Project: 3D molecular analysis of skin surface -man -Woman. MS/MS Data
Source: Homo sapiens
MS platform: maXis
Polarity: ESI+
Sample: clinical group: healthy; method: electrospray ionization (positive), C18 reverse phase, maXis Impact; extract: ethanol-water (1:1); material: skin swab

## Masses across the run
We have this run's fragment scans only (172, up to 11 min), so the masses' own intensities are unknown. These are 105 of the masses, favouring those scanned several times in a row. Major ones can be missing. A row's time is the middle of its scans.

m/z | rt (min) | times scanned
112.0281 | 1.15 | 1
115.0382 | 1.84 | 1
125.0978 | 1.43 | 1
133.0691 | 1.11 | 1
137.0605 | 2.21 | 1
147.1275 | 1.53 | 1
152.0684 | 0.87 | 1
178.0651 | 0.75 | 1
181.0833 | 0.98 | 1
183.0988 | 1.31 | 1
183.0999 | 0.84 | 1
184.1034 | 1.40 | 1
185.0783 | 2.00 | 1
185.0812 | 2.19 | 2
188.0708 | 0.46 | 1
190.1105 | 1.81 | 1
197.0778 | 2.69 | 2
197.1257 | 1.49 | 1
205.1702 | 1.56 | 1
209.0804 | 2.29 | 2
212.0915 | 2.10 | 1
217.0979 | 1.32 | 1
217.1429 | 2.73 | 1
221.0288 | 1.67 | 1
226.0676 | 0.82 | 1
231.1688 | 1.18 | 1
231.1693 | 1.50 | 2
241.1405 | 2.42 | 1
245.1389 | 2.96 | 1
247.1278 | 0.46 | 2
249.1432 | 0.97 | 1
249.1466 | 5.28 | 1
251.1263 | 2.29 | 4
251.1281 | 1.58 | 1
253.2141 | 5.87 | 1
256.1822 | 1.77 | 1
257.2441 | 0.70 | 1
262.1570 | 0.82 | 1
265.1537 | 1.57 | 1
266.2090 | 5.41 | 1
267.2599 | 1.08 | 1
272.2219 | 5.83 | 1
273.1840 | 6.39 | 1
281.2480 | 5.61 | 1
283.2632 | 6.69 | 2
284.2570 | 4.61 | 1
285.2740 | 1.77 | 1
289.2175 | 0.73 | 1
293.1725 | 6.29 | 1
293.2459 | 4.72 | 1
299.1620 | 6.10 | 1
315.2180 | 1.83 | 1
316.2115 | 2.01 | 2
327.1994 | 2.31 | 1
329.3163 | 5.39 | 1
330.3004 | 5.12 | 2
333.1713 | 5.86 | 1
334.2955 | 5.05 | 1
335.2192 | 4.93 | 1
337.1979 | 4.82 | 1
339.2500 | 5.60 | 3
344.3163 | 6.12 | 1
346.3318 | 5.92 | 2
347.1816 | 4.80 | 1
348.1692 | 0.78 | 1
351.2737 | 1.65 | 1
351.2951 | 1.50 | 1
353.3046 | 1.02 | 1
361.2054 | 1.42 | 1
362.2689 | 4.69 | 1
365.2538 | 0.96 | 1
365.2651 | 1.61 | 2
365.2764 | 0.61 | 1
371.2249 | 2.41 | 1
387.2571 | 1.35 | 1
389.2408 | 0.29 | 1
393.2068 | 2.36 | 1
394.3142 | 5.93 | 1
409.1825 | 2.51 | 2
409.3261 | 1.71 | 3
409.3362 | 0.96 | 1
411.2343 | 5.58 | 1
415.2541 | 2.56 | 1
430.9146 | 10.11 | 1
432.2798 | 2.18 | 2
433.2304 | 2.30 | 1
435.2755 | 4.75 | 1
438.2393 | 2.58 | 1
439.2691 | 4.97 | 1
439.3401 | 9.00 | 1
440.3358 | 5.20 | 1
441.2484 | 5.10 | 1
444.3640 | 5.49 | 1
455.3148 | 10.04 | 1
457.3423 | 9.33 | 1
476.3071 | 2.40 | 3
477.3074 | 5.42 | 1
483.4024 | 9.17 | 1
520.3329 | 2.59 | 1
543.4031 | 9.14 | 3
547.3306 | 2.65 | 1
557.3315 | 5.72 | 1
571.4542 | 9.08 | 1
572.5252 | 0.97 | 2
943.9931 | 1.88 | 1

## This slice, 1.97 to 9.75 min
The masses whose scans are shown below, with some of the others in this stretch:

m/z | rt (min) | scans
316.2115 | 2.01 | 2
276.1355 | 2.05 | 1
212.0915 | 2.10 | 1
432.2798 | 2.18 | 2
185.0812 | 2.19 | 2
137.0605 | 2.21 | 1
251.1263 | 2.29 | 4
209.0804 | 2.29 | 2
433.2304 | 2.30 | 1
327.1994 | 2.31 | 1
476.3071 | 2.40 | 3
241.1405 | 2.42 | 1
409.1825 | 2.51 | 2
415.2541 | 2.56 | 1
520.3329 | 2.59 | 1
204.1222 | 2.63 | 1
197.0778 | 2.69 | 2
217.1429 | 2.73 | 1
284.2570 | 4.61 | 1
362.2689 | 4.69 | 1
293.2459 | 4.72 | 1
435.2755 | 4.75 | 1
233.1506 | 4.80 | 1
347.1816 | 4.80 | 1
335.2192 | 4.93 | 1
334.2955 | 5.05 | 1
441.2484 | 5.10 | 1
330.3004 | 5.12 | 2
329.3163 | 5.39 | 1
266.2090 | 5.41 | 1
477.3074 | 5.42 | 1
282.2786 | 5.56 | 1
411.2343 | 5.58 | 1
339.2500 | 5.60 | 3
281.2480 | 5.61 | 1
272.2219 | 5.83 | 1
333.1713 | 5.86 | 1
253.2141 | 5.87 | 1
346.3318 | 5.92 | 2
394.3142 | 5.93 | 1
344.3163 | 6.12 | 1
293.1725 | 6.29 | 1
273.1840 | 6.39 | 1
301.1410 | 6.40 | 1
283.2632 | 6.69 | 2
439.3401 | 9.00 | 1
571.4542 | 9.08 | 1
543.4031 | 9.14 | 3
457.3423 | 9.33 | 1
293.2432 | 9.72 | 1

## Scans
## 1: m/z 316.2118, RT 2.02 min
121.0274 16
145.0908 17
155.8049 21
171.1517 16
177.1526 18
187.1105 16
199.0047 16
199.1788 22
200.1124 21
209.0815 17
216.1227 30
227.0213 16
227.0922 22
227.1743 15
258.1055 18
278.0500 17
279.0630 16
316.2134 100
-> Ion formula probably C16H30NO5+. This spectrum alone may not be enough to confirm it. Some main peaks are unassigned, so the spectrum may be mixed.

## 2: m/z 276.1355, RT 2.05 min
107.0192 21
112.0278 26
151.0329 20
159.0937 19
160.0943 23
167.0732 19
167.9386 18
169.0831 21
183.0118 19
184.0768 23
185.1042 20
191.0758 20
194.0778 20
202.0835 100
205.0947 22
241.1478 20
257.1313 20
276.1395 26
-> Ion formula probably C17H19NNaO+. This ion alone may not settle the call. Some main peaks are unassigned, so the spectrum may be mixed.

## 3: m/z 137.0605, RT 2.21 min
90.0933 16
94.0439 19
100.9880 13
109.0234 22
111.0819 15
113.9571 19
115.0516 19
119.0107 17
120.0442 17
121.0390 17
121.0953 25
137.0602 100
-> Ion formula probably C8H9O2+. A better scan would help confirm this. Some main peaks are unassigned, so the spectrum may be mixed.

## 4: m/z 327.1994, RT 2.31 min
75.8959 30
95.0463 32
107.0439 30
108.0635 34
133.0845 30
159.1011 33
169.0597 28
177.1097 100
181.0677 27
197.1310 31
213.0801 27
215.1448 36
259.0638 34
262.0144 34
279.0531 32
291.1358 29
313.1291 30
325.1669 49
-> Ion formula probably C14H31O8+. A better scan would help confirm this. Some main peaks are unassigned, so the spectrum may be mixed.

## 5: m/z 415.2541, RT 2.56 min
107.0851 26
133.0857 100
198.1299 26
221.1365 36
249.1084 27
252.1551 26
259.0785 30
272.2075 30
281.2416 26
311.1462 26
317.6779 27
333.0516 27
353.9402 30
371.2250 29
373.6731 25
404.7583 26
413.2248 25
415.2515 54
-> Ion formula probably C18H39O10+. This ion alone may not settle the call. Some main peaks are unassigned, so the spectrum may be mixed.

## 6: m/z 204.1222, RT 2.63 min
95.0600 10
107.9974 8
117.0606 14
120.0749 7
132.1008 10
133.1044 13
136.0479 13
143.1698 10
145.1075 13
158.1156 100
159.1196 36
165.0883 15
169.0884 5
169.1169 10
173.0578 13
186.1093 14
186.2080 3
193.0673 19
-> Mass differences fit CH2O2 to 158.1156. Ion formula probably C9H18NO4+. A better scan would help confirm this.

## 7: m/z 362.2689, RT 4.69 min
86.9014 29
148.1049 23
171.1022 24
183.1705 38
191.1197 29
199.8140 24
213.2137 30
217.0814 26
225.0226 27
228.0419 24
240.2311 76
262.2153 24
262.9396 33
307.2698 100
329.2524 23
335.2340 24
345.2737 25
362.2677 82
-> Ion formula probably C22H36NO3+. Some main peaks are unassigned, so the spectrum may be mixed.

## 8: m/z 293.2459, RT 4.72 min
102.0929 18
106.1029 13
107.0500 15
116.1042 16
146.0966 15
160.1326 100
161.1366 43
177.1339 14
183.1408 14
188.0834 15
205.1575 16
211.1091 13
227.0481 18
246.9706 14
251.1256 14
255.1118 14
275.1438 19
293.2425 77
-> [M+H]+ of C14H32N2O4; best candidate, uncertain: Edetol, CC(O)CN(CCN(CC(C)O)CC(C)O)CC(C)O.

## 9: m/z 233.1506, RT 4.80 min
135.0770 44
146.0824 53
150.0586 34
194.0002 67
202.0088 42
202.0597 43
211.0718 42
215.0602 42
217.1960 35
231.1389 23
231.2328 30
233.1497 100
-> Ion formula probably C13H22NaO2+. This ion alone may not settle the call. Some main peaks are unassigned, so the spectrum may be mixed.

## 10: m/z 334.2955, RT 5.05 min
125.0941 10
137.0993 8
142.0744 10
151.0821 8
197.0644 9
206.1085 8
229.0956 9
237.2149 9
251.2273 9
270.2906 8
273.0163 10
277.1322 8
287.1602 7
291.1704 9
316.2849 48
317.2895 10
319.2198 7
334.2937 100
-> Mass differences fit H2O to 316.2849. Ion formula probably C18H40NO4+.

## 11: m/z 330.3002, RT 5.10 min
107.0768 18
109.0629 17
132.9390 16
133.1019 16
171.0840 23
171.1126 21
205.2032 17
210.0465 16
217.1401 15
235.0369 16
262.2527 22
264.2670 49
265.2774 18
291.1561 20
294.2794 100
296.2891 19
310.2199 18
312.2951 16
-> Mass differences fit 2 H2O to 294.2794. Assigned ions: 294.2794 C19H36NO+, 264.2670 C18H34N+, 262.2527 C18H32N+, 133.1019 C10H13+. Ion formula probably C19H40NO3+. Some main peaks are unassigned, so the spectrum may be mixed.

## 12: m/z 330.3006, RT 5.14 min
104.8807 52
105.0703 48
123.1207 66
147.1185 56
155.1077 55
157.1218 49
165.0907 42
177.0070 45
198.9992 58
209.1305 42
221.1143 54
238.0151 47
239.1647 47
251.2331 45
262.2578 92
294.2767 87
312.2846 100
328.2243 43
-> Ion formula probably C19H40NO3+. A better scan would help confirm this. Some main peaks are unassigned, so the spectrum may be mixed.

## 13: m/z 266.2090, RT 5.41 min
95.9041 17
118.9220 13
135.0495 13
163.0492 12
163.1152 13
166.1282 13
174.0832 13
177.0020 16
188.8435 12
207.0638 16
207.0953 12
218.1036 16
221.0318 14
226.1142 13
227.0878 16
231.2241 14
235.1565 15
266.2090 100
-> Ion formula probably C14H29NNaO2+. This ion alone may not settle the call. Some main peaks are unassigned, so the spectrum may be mixed.

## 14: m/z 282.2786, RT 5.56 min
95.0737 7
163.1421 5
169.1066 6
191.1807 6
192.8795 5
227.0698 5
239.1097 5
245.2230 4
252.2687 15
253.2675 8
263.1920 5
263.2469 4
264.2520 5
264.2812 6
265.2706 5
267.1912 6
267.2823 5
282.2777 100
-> Mass differences fit CH2O to 252.2687. Ion formula probably C18H36NO+. A better scan would help confirm this.

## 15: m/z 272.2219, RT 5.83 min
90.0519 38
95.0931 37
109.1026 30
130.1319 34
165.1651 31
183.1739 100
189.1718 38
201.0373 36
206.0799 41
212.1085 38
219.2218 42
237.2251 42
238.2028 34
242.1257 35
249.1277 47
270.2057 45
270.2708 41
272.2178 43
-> Fragment formulas: 183.1739 C12H23O+, 165.1651 C12H21+, 109.1026 C8H13+. Ion formula probably C15H30NO3+. Some main peaks are unassigned, so the spectrum may be mixed.

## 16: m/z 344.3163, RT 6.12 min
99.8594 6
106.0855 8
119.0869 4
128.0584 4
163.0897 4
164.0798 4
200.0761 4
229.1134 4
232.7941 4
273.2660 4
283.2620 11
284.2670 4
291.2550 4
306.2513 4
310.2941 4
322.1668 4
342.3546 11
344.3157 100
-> Fragment formulas: 283.2620 C18H35O2+, 119.0869 C9H11+, 106.0855 C4H12NO2+. Ion formula probably C20H42NO3+.

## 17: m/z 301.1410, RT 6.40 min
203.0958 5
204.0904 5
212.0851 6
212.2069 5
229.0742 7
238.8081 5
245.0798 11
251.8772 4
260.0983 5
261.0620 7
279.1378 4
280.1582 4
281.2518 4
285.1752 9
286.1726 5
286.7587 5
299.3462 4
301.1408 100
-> Mass differences fit C4H8 to 245.0798. The ion is C16H22NaO4+. This ion alone may not settle the call.

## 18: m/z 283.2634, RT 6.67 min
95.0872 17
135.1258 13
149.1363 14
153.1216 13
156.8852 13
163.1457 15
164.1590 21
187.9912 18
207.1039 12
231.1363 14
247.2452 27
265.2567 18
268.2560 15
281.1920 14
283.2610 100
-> Ion formula probably C18H35O2+. A better scan would help confirm this. Some main peaks are unassigned, so the spectrum may be mixed.

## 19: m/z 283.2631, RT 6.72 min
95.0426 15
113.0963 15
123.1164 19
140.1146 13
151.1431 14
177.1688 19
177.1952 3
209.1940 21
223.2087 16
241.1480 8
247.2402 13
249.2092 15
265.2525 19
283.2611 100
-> Mass differences fit H2O to 265.2525, 2 H2O to 247.2402. Ion formula probably C18H35O2+.

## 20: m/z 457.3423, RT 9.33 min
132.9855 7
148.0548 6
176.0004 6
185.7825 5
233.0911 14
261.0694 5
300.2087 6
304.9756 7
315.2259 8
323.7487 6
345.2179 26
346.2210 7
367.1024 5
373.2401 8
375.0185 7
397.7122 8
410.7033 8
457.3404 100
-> Ion formula probably C28H45N2O3+.

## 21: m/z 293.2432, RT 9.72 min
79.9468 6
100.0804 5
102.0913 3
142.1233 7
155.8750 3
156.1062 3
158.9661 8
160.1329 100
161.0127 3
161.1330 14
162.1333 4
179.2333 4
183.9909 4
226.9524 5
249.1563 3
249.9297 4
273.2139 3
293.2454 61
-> [M+H]+ of C14H32N2O4; best candidate, uncertain: Edetol, CC(O)CN(CCN(CC(C)O)CC(C)O)CC(C)O. Estimated probability 0.60. Class: Organonitrogen compounds.
Chance of each structure for C14H32N2O4 [M+H]+: Edetol, CC(O)CN(CCN(CC(C)O)CC(C)O)CC(C)O: 0.60; other: 0.40

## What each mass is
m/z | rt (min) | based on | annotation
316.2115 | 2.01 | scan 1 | tentatively C16H30NO5+ (the spectrum may be mixed)
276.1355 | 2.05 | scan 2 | tentatively C17H19NNaO+ (the spectrum may be mixed)
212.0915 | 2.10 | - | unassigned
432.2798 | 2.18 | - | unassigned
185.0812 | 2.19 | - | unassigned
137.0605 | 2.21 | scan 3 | tentatively C8H9O2+ (the spectrum may be mixed)
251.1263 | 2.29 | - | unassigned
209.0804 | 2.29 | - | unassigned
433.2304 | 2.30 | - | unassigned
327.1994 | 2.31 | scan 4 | tentatively C14H31O8+ (the spectrum may be mixed)
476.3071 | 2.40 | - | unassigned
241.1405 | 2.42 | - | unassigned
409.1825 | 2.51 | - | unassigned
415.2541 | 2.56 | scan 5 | tentatively C18H39O10+ (the spectrum may be mixed)
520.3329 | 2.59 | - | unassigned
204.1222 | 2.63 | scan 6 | tentatively C9H18NO4+
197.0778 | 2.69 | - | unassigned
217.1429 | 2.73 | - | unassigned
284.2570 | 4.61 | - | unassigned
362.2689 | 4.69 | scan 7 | tentatively C22H36NO3+ (the spectrum may be mixed)
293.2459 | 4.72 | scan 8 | tentatively Edetol, C14H32N2O4 [M+H]+, usually a lab contaminant
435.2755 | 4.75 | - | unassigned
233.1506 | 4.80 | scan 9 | tentatively C13H22NaO2+ (the spectrum may be mixed)
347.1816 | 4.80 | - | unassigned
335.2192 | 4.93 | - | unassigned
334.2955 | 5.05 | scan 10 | tentatively C18H40NO4+
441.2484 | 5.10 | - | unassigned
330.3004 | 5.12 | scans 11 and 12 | tentatively C19H40NO3+ (the spectrum may be mixed)
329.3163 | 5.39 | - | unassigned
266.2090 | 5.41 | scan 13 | tentatively C14H29NNaO2+ (the spectrum may be mixed)
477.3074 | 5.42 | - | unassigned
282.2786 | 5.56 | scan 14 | tentatively C18H36NO+
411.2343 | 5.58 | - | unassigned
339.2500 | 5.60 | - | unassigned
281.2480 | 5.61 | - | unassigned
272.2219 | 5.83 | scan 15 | tentatively C15H30NO3+ (the spectrum may be mixed)
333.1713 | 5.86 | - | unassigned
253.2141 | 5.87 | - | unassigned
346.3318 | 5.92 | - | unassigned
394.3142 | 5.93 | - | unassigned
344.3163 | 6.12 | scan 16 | tentatively C20H42NO3+
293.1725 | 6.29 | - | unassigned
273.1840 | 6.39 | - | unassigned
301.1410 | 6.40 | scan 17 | probably C16H22NaO4+
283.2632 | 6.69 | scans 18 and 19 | tentatively C18H35O2+ (the spectrum may be mixed)
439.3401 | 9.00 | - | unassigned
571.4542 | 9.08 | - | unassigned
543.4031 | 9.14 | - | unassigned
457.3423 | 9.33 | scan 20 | tentatively C28H45N2O3+
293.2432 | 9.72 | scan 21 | tentatively Edetol, C14H32N2O4 [M+H]+, usually a lab contaminant